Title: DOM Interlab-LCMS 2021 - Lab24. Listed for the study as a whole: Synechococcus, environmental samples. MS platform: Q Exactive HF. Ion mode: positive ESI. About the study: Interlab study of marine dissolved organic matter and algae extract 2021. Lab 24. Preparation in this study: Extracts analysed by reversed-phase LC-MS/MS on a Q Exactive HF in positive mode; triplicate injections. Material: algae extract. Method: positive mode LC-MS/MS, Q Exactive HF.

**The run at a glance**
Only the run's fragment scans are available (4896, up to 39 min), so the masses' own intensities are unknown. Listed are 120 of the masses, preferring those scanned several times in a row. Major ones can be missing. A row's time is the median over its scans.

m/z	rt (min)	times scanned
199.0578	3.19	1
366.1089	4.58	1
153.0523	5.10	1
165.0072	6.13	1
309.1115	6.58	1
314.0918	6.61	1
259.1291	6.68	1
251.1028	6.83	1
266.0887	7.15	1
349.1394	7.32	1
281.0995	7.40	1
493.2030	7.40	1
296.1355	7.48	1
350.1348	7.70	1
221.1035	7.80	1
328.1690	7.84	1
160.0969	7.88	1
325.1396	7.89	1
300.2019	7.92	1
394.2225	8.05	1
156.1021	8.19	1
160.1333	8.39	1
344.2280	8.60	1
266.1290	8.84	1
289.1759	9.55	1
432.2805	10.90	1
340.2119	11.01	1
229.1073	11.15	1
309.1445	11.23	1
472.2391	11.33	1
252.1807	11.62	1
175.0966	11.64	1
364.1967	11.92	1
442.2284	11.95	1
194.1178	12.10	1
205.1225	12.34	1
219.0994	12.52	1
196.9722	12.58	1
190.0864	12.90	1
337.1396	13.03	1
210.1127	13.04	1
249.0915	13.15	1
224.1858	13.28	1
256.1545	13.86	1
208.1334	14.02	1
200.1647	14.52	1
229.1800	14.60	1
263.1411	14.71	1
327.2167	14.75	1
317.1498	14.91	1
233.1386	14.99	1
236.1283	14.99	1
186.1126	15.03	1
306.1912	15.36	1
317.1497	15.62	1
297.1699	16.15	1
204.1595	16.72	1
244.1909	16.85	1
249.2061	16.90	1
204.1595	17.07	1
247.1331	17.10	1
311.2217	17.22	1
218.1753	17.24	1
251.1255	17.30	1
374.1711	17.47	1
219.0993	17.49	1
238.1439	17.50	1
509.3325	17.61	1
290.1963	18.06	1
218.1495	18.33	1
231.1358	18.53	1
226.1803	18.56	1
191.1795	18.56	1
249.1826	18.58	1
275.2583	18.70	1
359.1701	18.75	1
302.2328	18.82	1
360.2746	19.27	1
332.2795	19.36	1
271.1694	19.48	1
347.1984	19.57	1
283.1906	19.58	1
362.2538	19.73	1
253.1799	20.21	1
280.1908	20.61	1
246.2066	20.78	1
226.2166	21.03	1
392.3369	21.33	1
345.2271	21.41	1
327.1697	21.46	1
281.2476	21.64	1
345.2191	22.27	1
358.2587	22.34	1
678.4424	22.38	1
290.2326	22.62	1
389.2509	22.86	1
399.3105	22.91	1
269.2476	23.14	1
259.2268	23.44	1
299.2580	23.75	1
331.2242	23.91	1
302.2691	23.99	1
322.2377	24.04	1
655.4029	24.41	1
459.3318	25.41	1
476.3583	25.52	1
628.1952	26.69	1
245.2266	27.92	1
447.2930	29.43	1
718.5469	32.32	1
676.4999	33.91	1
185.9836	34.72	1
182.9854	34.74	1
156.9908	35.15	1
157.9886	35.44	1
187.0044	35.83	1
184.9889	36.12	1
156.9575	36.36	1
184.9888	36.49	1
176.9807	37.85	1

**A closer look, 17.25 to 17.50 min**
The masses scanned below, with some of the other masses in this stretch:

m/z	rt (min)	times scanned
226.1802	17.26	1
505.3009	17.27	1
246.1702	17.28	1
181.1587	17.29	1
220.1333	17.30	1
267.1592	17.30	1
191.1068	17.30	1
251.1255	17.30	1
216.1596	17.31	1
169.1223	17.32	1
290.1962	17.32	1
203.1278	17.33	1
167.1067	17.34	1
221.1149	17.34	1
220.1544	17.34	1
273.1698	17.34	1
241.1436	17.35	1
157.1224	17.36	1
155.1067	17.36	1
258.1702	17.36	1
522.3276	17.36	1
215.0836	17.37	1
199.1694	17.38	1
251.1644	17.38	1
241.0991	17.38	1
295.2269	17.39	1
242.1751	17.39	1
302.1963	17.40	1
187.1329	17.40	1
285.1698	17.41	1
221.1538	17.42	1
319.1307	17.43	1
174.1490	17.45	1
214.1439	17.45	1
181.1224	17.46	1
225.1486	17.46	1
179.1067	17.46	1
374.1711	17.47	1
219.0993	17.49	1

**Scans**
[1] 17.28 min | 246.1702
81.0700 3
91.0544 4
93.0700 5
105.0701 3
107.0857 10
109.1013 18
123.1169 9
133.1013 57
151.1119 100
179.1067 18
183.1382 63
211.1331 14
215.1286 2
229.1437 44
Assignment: The ion is C12H24NO4+.
Fragment ions: m/z 93.0700 C7H9+ | m/z 107.0857 C8H11+ | m/z 109.1013 C8H13+ | m/z 123.1169 C9H15+ | m/z 133.1013 C10H13+ | m/z 151.1119 C10H15O+ | m/z 179.1067 C11H15O2+ | m/z 183.1382 C11H19O2+ (loss of CH5NO2) | m/z 211.1331 C12H19O3+ (loss of H2O + NH3) | m/z 229.1437 C12H21O4+ (loss of NH3)

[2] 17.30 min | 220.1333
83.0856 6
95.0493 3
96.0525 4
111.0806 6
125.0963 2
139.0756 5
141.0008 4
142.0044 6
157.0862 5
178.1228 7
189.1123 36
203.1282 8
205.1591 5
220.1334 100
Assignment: Ion formula probably C13H18NO2+.

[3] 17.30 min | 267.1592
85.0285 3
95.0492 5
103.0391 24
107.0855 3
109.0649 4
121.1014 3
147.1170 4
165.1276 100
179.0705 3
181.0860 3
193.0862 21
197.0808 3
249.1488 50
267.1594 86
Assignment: The ion is C15H23O4+.
Fragment ions: m/z 95.0492 C6H7O+ | m/z 103.0391 C4H7O3+ | m/z 147.1170 C11H15+ | m/z 165.1276 C11H17O+ | m/z 193.0862 C11H13O3+ (loss of C4H10O) | m/z 249.1488 C15H21O3+ (loss of H2O) | m/z 267.1594 C15H23O4+ (precursor)

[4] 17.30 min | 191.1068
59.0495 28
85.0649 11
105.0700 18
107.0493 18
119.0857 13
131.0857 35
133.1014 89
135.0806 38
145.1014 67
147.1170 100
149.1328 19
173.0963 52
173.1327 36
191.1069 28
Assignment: The ion is C12H15O2+.
Fragment ions: m/z 59.0495 C3H7O+ | m/z 85.0649 C5H9O+ | m/z 105.0700 C8H9+ (loss of C4H6O2) | m/z 107.0493 C7H7O+ (loss of C5H8O) | m/z 119.0857 C9H11+ (loss of C3H4O2) | m/z 131.0857 C10H11+ (loss of C2H4O2) | m/z 133.1014 C10H13+ (loss of C2H2O2) | m/z 135.0806 C9H11O+ (loss of C3H4O) | m/z 145.1014 C11H13+ (loss of CH2O2) | m/z 147.1170 C11H15+ (loss of CO2) | m/z 173.0963 C12H13O+ (loss of H2O) | m/z 191.1069 C12H15O2+ (precursor)

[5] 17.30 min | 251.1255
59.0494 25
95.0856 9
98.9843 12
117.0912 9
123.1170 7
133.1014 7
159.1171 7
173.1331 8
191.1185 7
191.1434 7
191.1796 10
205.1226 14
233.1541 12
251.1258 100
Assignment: Ion formula probably C12H20NaO4+.
Fragment ions: m/z 59.0494 C3H7O+ | m/z 95.0856 C7H11+ | m/z 117.0912 C6H13O2+ | m/z 123.1170 C9H15+ | m/z 133.1014 C10H13+ | m/z 159.1171 C12H15+ | m/z 251.1258 C12H20NaO4+ (precursor)

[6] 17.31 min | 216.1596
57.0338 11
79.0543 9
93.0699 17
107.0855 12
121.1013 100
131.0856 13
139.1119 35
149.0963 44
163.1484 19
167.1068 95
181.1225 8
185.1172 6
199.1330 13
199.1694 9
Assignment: Ion C11H22NO3+, likely [M+NH4]+ of C11H18O3; structure open.
Fragment ions: m/z 57.0338 C3H5O+ | m/z 79.0543 C6H7+ | m/z 93.0699 C7H9+ | m/z 107.0855 C8H11+ | m/z 131.0856 C10H11+ | m/z 139.1119 C9H15O+ (loss of C2H7NO2) | m/z 149.0963 C10H13O+ | m/z 167.1068 C10H15O2+ | m/z 181.1225 C11H17O2+ (loss of H2O + NH3) | m/z 185.1172 C10H17O3+ (loss of CH5N) | m/z 199.1330 C11H19O3+ (loss of NH3)

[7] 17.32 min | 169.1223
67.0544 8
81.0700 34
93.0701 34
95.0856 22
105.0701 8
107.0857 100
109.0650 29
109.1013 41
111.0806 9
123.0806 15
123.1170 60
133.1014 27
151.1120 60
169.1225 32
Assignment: The ion is C10H17O2+.
Fragment ions: m/z 67.0544 C5H7+ | m/z 81.0700 C6H9+ (loss of C4H8O2) | m/z 93.0701 C7H9+ (loss of C3H8O2) | m/z 95.0856 C7H11+ (loss of C3H6O2) | m/z 105.0701 C8H9+ | m/z 107.0857 C8H11+ (loss of C2H6O2) | m/z 109.0650 C7H9O+ (loss of C3H8O) | m/z 109.1013 C8H13+ (loss of C2H4O2) | m/z 111.0806 C7H11O+ (loss of C3H6O) | m/z 123.0806 C8H11O+ (loss of C2H6O) | m/z 123.1170 C9H15+ (loss of CH2O2) | m/z 133.1014 C10H13+ (loss of 2 H2O) | m/z 151.1120 C10H15O+ (loss of H2O) | m/z 169.1225 C10H17O2+ (precursor)

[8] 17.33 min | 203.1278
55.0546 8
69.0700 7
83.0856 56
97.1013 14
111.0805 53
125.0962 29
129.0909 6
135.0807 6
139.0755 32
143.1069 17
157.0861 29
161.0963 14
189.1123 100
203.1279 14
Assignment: The ion is C10H19O4+. Class: Fatty Acyls.
Fragment ions: m/z 55.0546 C4H7+ | m/z 69.0700 C5H9+ | m/z 83.0856 C6H11+ | m/z 97.1013 C7H13+ | m/z 111.0805 C7H11O+ (loss of C3H8O3) | m/z 125.0962 C8H13O+ (loss of C2H6O3) | m/z 129.0909 C7H13O2+ (loss of C3H6O2) | m/z 135.0807 C9H11O+ | m/z 139.0755 C8H11O2+ | m/z 143.1069 C8H15O2+ (loss of C2H4O2) | m/z 157.0861 C8H13O3+ (loss of C2H6O) | m/z 189.1123 C9H17O4+ (loss of CH2) | m/z 203.1279 C10H19O4+ (precursor)

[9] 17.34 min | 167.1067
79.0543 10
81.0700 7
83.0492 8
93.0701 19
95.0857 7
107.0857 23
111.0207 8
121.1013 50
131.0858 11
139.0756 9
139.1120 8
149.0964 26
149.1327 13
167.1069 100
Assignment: The ion is C10H15O2+.
Fragment ions: m/z 79.0543 C6H7+ (loss of C4H8O2) | m/z 81.0700 C6H9+ (loss of C4H6O2) | m/z 83.0492 C5H7O+ (loss of C5H8O) | m/z 93.0701 C7H9+ (loss of C3H6O2) | m/z 95.0857 C7H11+ (loss of C3H4O2) | m/z 107.0857 C8H11+ (loss of C2H4O2) | m/z 131.0858 C10H11+ (loss of 2 H2O) | m/z 139.0756 C8H11O2+ (loss of C2H4) | m/z 139.1120 C9H15O+ (loss of CO) | m/z 149.0964 C10H13O+ (loss of H2O) | m/z 167.1069 C10H15O2+ (precursor)

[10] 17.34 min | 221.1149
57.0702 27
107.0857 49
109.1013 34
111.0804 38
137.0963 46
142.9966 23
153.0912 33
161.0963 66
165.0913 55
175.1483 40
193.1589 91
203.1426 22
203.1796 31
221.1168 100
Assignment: Low-mass fragments fit 165.0913 C10H13O2+, 153.0912 C9H13O2+, 137.0963 C9H13O+, 111.0804 C7H11O+, 109.1013 C8H13+, 107.0857 C8H11+, 57.0702 C4H9+.

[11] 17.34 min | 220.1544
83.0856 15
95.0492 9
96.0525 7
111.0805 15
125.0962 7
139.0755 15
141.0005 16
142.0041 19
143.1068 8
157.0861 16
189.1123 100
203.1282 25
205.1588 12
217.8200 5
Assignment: Ion C10H22NO4+, likely [M+NH4]+ of C10H18O4; structure open. Class: Fatty Acyls.
Fragment ions: m/z 83.0856 C6H11+ | m/z 95.0492 C6H7O+ | m/z 111.0805 C7H11O+ | m/z 125.0962 C8H13O+ | m/z 139.0755 C8H11O2+ | m/z 143.1068 C8H15O2+ (loss of C2H7NO2) | m/z 157.0861 C8H13O3+ | m/z 189.1123 C9H17O4+ (loss of CH5N) | m/z 203.1282 C10H19O4+ (loss of NH3)
Ranked candidates for C10H18O4 [M+NH4]+: Dimethyl suberate, COC(=O)CCCCCCC(=O)OC 0.43 | COC(=O)CCCCCCCC(=O)O 0.04 | Sebacic acid, O=C(O)CCCCCCCCC(=O)O 0.03 | something else 0.50

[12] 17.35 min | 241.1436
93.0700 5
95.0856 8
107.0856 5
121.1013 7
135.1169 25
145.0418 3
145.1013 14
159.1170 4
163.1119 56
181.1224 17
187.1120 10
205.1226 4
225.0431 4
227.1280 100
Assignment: Ion C13H21O4+, likely [M+H]+ of C13H20O4; structure open.
Fragment ions: m/z 93.0700 C7H9+ | m/z 95.0856 C7H11+ | m/z 107.0856 C8H11+ | m/z 135.1169 C10H15+ | m/z 145.1013 C11H13+ | m/z 159.1170 C12H15+ | m/z 163.1119 C11H15O+ (loss of C2H6O3) | m/z 181.1224 C11H17O2+ (loss of C2H4O2) | m/z 187.1120 C13H15O+ (loss of 3 H2O) | m/z 205.1226 C13H17O2+ (loss of 2 H2O) | m/z 227.1280 C12H19O4+ (loss of CH2)

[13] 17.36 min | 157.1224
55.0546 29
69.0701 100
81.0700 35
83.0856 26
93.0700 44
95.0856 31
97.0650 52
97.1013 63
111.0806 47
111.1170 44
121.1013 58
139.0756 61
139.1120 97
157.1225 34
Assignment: Ion C9H17O2+, likely [M+H]+ of C9H16O2; structure open. Class: Lactones.
Fragment ions: m/z 55.0546 C4H7+ | m/z 69.0701 C5H9+ (loss of C4H8O2) | m/z 81.0700 C6H9+ (loss of C3H8O2) | m/z 83.0856 C6H11+ (loss of C3H6O2) | m/z 93.0700 C7H9+ | m/z 95.0856 C7H11+ (loss of C2H6O2) | m/z 97.0650 C6H9O+ (loss of C3H8O) | m/z 97.1013 C7H13+ (loss of C2H4O2) | m/z 111.0806 C7H11O+ (loss of C2H6O) | m/z 111.1170 C8H15+ (loss of CH2O2) | m/z 139.1120 C9H15O+ (loss of H2O) | m/z 157.1225 C9H17O2+ (precursor)
Ranked candidates for C9H16O2 [M+H]+: Hept-trans-2-en-1-yl acetate, CCCCC=CCOC(C)=O 0.03 | hex-2-en-1-yl propanoate, CCCC=CCOC(=O)CC 0.03 | Delta-nonalactone, CCCCC1CCCC(=O)O1 0.03 | Allyl hexanoate, C=CCOC(=O)CCCCC 0.03 | something else 0.88

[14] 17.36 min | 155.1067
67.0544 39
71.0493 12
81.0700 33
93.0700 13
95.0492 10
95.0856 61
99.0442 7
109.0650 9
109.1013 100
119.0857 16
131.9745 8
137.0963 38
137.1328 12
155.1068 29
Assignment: The ion is C9H15O2+.
Fragment ions: m/z 67.0544 C5H7+ (loss of C4H8O2) | m/z 71.0493 C4H7O+ (loss of C5H8O) | m/z 81.0700 C6H9+ (loss of C3H6O2) | m/z 93.0700 C7H9+ (loss of C2H6O2) | m/z 95.0492 C6H7O+ (loss of C3H8O) | m/z 95.0856 C7H11+ (loss of C2H4O2) | m/z 99.0442 C5H7O2+ (loss of C4H8) | m/z 109.0650 C7H9O+ (loss of C2H6O) | m/z 109.1013 C8H13+ (loss of CH2O2) | m/z 119.0857 C9H11+ (loss of 2 H2O) | m/z 137.0963 C9H13O+ (loss of H2O) | m/z 155.1068 C9H15O2+ (precursor)

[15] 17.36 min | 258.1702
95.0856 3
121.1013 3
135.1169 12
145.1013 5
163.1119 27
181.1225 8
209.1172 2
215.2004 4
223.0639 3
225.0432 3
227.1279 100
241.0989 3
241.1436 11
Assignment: The ion is C13H24NO4+.
Fragment ions: m/z 135.1169 C10H15+ | m/z 145.1013 C11H13+ | m/z 163.1119 C11H15O+ | m/z 181.1225 C11H17O2+ (loss of C2H7NO2) | m/z 227.1279 C12H19O4+ (loss of CH5N) | m/z 241.1436 C13H21O4+ (loss of NH3)

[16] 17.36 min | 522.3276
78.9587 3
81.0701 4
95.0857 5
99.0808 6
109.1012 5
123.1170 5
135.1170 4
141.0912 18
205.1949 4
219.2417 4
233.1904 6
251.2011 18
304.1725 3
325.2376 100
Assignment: Ion C25H48NO10+, likely [M+NH4]+ of C25H44O10; structure open.
Fragment ions: m/z 81.0701 C6H9+ | m/z 95.0857 C7H11+ | m/z 99.0808 C6H11O+ | m/z 109.1012 C8H13+ | m/z 123.1170 C9H15+ | m/z 135.1170 C10H15+ | m/z 141.0912 C8H13O2+ | m/z 233.1904 C16H25O+ | m/z 251.2011 C16H27O2+ | m/z 325.2376 C19H33O4+

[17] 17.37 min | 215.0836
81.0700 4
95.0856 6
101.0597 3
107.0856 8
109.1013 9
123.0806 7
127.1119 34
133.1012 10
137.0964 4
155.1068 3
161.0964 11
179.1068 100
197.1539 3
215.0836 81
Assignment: Neutral losses: HCl to 179.1068. Ranked ion formulas (unconfirmed): C11H16ClO2+, score 0.58. Under C11H16ClO2+: fragments: 179.1068 C11H15O2+, 161.0964 C11H13O+, 137.0964 C9H13O+, 133.1012 C10H13+, 127.1119 C8H15O+, 123.0806 C8H11O+, 109.1013 C8H13+, 107.0856 C8H11+, 95.0856 C7H11+.

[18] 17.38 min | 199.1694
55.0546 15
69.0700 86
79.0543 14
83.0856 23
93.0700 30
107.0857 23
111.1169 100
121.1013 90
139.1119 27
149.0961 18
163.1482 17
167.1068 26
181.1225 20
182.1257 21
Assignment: Ion C12H23O2+, likely [M+H]+ of C12H22O2; structure open.
Fragment ions: m/z 55.0546 C4H7+ | m/z 69.0700 C5H9+ | m/z 79.0543 C6H7+ | m/z 83.0856 C6H11+ | m/z 93.0700 C7H9+ | m/z 107.0857 C8H11+ | m/z 111.1169 C8H15+ (loss of C4H8O2) | m/z 139.1119 C9H15O+ (loss of C3H8O) | m/z 163.1482 C12H19+ (loss of 2 H2O)
Ranked candidates for C12H22O2 [M+H]+: 5-Dodecanolide, CCCCCCCC1CCCC(=O)O1 0.16 | oct-7-enyl butanoate, C=CCCCCCCOC(=O)CCC 0.09 | something else 0.75

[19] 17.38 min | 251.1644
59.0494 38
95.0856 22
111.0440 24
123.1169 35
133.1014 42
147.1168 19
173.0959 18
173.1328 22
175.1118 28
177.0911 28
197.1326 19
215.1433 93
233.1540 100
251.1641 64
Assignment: Ion C15H23O3+, likely [M+H]+ of C15H22O3; structure open.
Fragment ions: m/z 59.0494 C3H7O+ | m/z 95.0856 C7H11+ | m/z 111.0440 C6H7O2+ | m/z 123.1169 C9H15+ | m/z 133.1014 C10H13+ | m/z 147.1168 C11H15+ | m/z 173.0959 C12H13O+ | m/z 173.1328 C13H17+ (loss of C2H6O3) | m/z 175.1118 C12H15O+ (loss of C3H8O2) | m/z 177.0911 C11H13O2+ (loss of C4H10O) | m/z 197.1326 C15H17+ (loss of 3 H2O) | m/z 215.1433 C15H19O+ (loss of 2 H2O) | m/z 233.1540 C15H21O2+ (loss of H2O) | m/z 251.1641 C15H23O3+ (precursor)

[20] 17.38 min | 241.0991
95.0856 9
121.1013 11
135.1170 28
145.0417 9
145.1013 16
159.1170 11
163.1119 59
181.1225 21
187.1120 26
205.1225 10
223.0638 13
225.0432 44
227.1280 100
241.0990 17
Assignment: Low-mass fragments fit 163.1119 C11H15O+, 159.1170 C12H15+, 145.1013 C11H13+, 135.1170 C10H15+, 95.0856 C7H11+.

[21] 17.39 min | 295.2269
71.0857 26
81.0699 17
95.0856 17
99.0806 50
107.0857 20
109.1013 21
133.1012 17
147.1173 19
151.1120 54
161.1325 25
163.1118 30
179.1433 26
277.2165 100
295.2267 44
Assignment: The ion is C18H31O3+.
Fragment ions: m/z 71.0857 C5H11+ | m/z 81.0699 C6H9+ | m/z 95.0856 C7H11+ | m/z 99.0806 C6H11O+ | m/z 107.0857 C8H11+ | m/z 109.1013 C8H13+ | m/z 133.1012 C10H13+ | m/z 147.1173 C11H15+ | m/z 151.1120 C10H15O+ | m/z 161.1325 C12H17+ | m/z 163.1118 C11H15O+ | m/z 179.1433 C12H19O+ | m/z 277.2165 C18H29O2+ (loss of H2O) | m/z 295.2267 C18H31O3+ (precursor)

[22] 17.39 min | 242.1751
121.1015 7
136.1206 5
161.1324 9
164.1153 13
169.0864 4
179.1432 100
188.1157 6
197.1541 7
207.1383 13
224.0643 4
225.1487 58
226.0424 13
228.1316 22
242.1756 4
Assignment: The ion is C13H24NO3+.
Fragment ions: m/z 161.1324 C12H17+ | m/z 169.0864 C9H13O3+ (loss of C4H11N) | m/z 179.1432 C12H19O+ (loss of CH5NO2) | m/z 197.1541 C12H21O2+ (loss of CH3NO) | m/z 207.1383 C13H19O2+ (loss of H2O + NH3) | m/z 225.1487 C13H21O3+ (loss of NH3) | m/z 242.1756 C13H24NO3+ (precursor)

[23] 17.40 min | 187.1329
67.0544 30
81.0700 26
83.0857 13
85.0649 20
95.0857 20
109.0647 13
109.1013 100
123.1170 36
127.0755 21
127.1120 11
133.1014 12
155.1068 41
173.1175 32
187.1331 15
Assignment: The ion is C10H19O3+.
Fragment ions: m/z 67.0544 C5H7+ | m/z 81.0700 C6H9+ | m/z 83.0857 C6H11+ | m/z 85.0649 C5H9O+ | m/z 95.0857 C7H11+ (loss of C3H8O3) | m/z 109.0647 C7H9O+ | m/z 109.1013 C8H13+ (loss of C2H6O3) | m/z 123.1170 C9H15+ (loss of CH2O2 + H2O) | m/z 127.0755 C7H11O2+ (loss of C3H8O) | m/z 127.1120 C8H15O+ (loss of C2H4O2) | m/z 133.1014 C10H13+ (loss of 3 H2O) | m/z 155.1068 C9H15O2+ (loss of CH4O) | m/z 173.1175 C9H17O3+ (loss of CH2) | m/z 187.1331 C10H19O3+ (precursor)

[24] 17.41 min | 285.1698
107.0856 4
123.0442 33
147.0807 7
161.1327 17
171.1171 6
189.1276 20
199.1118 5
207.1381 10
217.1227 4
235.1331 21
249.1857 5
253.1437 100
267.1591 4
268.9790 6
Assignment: The ion is C15H25O5+.
Fragment ions: m/z 107.0856 C8H11+ | m/z 123.0442 C7H7O2+ | m/z 147.0807 C10H11O+ | m/z 161.1327 C12H17+ | m/z 171.1171 C13H15+ | m/z 189.1276 C13H17O+ | m/z 199.1118 C14H15O+ | m/z 207.1381 C13H19O2+ (loss of C2H6O3) | m/z 235.1331 C14H19O3+ | m/z 253.1437 C14H21O4+ (loss of CH4O) | m/z 267.1591 C15H23O4+ (loss of H2O)

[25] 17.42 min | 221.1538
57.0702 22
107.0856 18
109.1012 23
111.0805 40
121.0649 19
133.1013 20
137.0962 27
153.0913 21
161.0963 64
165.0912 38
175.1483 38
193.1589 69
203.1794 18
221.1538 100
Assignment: The ion is C14H21O2+.
Fragment ions: m/z 57.0702 C4H9+ | m/z 107.0856 C8H11+ | m/z 109.1012 C8H13+ | m/z 111.0805 C7H11O+ | m/z 121.0649 C8H9O+ | m/z 133.1013 C10H13+ (loss of C4H8O2) | m/z 137.0962 C9H13O+ (loss of C5H8O) | m/z 153.0913 C9H13O2+ (loss of C5H8) | m/z 161.0963 C11H13O+ (loss of C3H8O) | m/z 165.0912 C10H13O2+ (loss of C4H8) | m/z 175.1483 C13H19+ (loss of CH2O2) | m/z 193.1589 C13H21O+ (loss of CO) | m/z 221.1538 C14H21O2+ (precursor)

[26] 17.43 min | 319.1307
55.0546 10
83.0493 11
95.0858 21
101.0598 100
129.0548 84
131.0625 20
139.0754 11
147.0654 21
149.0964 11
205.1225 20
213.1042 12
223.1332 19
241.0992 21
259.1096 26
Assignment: Neutral losses: C2H4O2 to 259.1096. Ranked ion formulas (unconfirmed): C14H24O6P+, score 0.78; C19H20NaO3+, score 0.12. The first would be C14H23O6P as [M+H]+. Under C14H24O6P+: fragments: 259.1096 C12H20O4P+, 241.0992 C12H18O3P+, 223.1332 C13H19O3+, 205.1225 C13H17O2+, 149.0964 C10H13O+, 139.0754 C8H11O2+, 129.0548 C6H9O3+, 101.0598 C5H9O2+, 95.0858 C7H11+, 83.0493 C5H7O+, 55.0546 C4H7+.

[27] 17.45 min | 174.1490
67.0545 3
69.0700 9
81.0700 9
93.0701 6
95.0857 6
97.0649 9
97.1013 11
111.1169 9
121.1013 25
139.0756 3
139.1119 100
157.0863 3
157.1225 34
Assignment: Ion C9H20NO2+, likely [M+NH4]+ of C9H16O2; structure open.
Fragment ions: m/z 69.0700 C5H9+ | m/z 81.0700 C6H9+ | m/z 93.0701 C7H9+ | m/z 95.0857 C7H11+ | m/z 97.0649 C6H9O+ | m/z 97.1013 C7H13+ (loss of C2H7NO2) | m/z 111.1169 C8H15+ (loss of CH5NO2) | m/z 139.1119 C9H15O+ (loss of H2O + NH3) | m/z 157.1225 C9H17O2+ (loss of NH3)
Ranked candidates for C9H16O2 [M+NH4]+: -Nonanolactone, CCCCCC1CCC(=O)O1 0.19 | 3-Methyl-4-octanolide, CCCCC1OC(=O)CC1C 0.11 | 6-methyl-6-propyloxan-2-one, CCCC1(C)CCCC(=O)O1 0.07 | 6,6-diethyloxan-2-one, CCC1(CC)CCCC(=O)O1 0.06 | 4-methyl-4-pentyloxetan-2-one, CCCCCC1(C)CC(=O)O1 0.04 | something else 0.53

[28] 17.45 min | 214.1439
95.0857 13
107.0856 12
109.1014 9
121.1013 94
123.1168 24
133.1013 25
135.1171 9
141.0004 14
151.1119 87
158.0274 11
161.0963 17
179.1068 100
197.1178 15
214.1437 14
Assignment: Ion C11H20NO3+, likely [M+NH4]+ of C11H16O3; structure open.
Fragment ions: m/z 95.0857 C7H11+ | m/z 107.0856 C8H11+ | m/z 109.1014 C8H13+ | m/z 123.1168 C9H15+ (loss of C2H5NO3) | m/z 133.1013 C10H13+ | m/z 135.1171 C10H15+ (loss of CH5NO3) | m/z 151.1119 C10H15O+ (loss of CH5NO2) | m/z 161.0963 C11H13O+ (loss of 2 H2O + NH3) | m/z 179.1068 C11H15O2+ (loss of H2O + NH3) | m/z 197.1178 C11H17O3+ (loss of NH3) | m/z 214.1437 C11H20NO3+ (precursor)

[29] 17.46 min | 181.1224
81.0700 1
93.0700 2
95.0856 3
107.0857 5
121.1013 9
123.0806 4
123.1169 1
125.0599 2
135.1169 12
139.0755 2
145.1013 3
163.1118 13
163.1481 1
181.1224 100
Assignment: C11H16O2, seen as [M+H]+. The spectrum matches Dihydroactinidiolide, CC1(C)CCCC2(C)OC(=O)C=C12 (MSI level 2).
Fragment ions: m/z 81.0700 C6H9+ | m/z 93.0700 C7H9+ (loss of C4H8O2) | m/z 95.0856 C7H11+ (loss of C4H6O2) | m/z 107.0857 C8H11+ (loss of C3H6O2) | m/z 123.0806 C8H11O+ (loss of C3H6O) | m/z 125.0599 C7H9O2+ (loss of C4H8) | m/z 135.1169 C10H15+ (loss of CH2O2) | m/z 139.0755 C8H11O2+ (loss of C3H6) | m/z 145.1013 C11H13+ (loss of 2 H2O) | m/z 163.1118 C11H15O+ (loss of H2O) | m/z 181.1224 C11H17O2+ (precursor)

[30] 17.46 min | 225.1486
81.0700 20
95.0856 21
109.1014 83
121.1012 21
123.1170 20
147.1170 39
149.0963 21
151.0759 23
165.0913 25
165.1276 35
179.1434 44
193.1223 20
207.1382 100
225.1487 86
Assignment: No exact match. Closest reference: 2-(6-hydroxy-6-methyloctyl)-2H-furan-5-one, CCC(C)(O)CCCCCC1C=CC(=O)O1 ([M+H-H2O]+ 209.1536), shifted by +15.9949 (+O). That gives C13H21O3+. The link is tentative.
Fragment ions: m/z 81.0700 C6H9+ | m/z 95.0856 C7H11+ | m/z 109.1014 C8H13+ | m/z 123.1170 C9H15+ | m/z 147.1170 C11H15+ (loss of C2H6O3) | m/z 149.0963 C10H13O+ (loss of C3H8O2) | m/z 151.0759 C9H11O2+ (loss of C4H10O) | m/z 165.0913 C10H13O2+ (loss of C3H8O) | m/z 165.1276 C11H17O+ (loss of C2H4O2) | m/z 179.1434 C12H19O+ (loss of CH2O2) | m/z 207.1382 C13H19O2+ (loss of H2O) | m/z 225.1487 C13H21O3+ (precursor)

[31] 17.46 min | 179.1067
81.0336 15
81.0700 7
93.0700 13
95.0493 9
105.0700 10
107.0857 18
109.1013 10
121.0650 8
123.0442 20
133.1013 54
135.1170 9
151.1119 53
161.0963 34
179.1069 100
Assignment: The ion is C11H15O2+.
Fragment ions: m/z 81.0336 C5H5O+ (loss of C6H10O) | m/z 81.0700 C6H9+ (loss of C5H6O2) | m/z 93.0700 C7H9+ (loss of C4H6O2) | m/z 95.0493 C6H7O+ (loss of C5H8O) | m/z 105.0700 C8H9+ (loss of C3H6O2) | m/z 107.0857 C8H11+ (loss of C3H4O2) | m/z 109.1013 C8H13+ (loss of C3H2O2) | m/z 121.0650 C8H9O+ (loss of C3H6O) | m/z 123.0442 C7H7O2+ (loss of C4H8) | m/z 133.1013 C10H13+ (loss of CH2O2) | m/z 135.1170 C10H15+ (loss of CO2) | m/z 151.1119 C10H15O+ (loss of CO) | m/z 161.0963 C11H13O+ (loss of H2O) | m/z 179.1069 C11H15O2+ (precursor)

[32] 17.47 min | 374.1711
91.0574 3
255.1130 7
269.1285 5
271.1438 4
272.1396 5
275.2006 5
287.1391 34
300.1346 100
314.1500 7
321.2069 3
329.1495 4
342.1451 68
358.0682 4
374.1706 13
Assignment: Ion C19H24N3O5+, likely [M+H]+ of C19H23N3O5; structure open.
Fragment ions: m/z 255.1130 C15H15N2O2+ | m/z 269.1285 C16H17N2O2+ | m/z 271.1438 C16H19N2O2+ | m/z 272.1396 C15H18N3O2+ | m/z 287.1391 C16H19N2O3+ (loss of C3H5NO2) | m/z 300.1346 C16H18N3O3+ (loss of C3H6O2) | m/z 314.1500 C17H20N3O3+ (loss of C2H4O2) | m/z 329.1495 C18H21N2O4+ (loss of CH3NO) | m/z 342.1451 C18H20N3O4+ (loss of CH4O) | m/z 374.1706 C19H24N3O5+ (precursor)

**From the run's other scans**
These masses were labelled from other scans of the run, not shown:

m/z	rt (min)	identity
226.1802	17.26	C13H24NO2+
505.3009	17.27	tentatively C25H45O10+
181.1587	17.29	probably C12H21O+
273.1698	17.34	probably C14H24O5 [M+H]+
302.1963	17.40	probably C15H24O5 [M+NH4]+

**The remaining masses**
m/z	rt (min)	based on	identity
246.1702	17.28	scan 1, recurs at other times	C12H24NO4+ (perhaps background, or a peak's tail)
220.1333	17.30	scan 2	tentatively C13H18NO2+
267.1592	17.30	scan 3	C15H23O4+
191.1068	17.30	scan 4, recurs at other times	C12H15O2+ (perhaps background, or a peak's tail)
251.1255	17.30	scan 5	tentatively C12H20NaO4+
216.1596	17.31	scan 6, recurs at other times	probably C11H18O3 [M+NH4]+ (perhaps background, or a peak's tail)
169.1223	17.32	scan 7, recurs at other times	C10H17O2+ (perhaps background, or a peak's tail)
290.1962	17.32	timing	probably [M+NH4]+ of the molecule that gives 273.1698 (C14H24O5)
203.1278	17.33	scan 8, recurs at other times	C10H19O4+ (perhaps background, or a peak's tail)
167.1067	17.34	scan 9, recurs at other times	C10H15O2+ (perhaps background, or a peak's tail)
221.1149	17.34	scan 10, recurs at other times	not assigned (perhaps background, or a peak's tail)
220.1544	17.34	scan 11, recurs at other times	probably C10H18O4 [M+NH4]+ (perhaps background, or a peak's tail)
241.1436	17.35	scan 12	probably C13H20O4 [M+H]+
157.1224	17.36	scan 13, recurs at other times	probably C9H16O2 [M+H]+ (perhaps background, or a peak's tail)
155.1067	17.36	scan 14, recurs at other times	C9H15O2+ (perhaps background, or a peak's tail)
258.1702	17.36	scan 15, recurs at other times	C13H24NO4+ (perhaps background, or a peak's tail)
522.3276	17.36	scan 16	probably C25H44O10 [M+NH4]+
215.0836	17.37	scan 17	not assigned
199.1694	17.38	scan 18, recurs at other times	probably C12H22O2 [M+H]+ (perhaps background, or a peak's tail)
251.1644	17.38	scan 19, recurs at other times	probably C15H22O3 [M+H]+ (perhaps background, or a peak's tail)
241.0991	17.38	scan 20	not assigned
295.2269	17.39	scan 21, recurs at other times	C18H31O3+ (perhaps background, or a peak's tail)
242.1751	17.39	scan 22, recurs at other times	C13H24NO3+ (perhaps background, or a peak's tail)
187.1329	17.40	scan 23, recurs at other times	C10H19O3+ (perhaps background, or a peak's tail)
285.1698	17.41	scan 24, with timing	probably [M+H]+ of the molecule that gives 302.1963 (C15H24O5)
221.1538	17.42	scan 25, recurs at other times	C14H21O2+ (perhaps background, or a peak's tail)
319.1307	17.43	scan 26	not assigned
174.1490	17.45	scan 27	probably C9H16O2 [M+NH4]+
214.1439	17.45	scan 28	probably C11H16O3 [M+NH4]+
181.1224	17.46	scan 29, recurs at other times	putatively Dihydroactinidiolide, C11H16O2 [M+H]+ (perhaps background, or a peak's tail)
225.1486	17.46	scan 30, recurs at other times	C13H21O3+ (perhaps background, or a peak's tail)
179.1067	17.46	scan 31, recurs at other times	C11H15O2+ (perhaps background, or a peak's tail)
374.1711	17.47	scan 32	probably C19H23N3O5 [M+H]+
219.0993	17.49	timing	probably [M+Na]+ of the molecule that gives 214.1439 (C11H16O3)

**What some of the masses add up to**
- At 17.34 min, 2 masses probably come from one molecule, C14H24O5: 273.1698 [M+H]+ and 290.1962 [M+NH4]+.
- At 17.40 min, 2 masses probably come from one molecule, C15H24O5: 302.1963 [M+NH4]+ and 285.1698 [M+H]+.
- At 17.45 min, 2 masses probably come from one molecule, C11H16O3: 214.1439 [M+NH4]+ and 219.0993 [M+Na]+.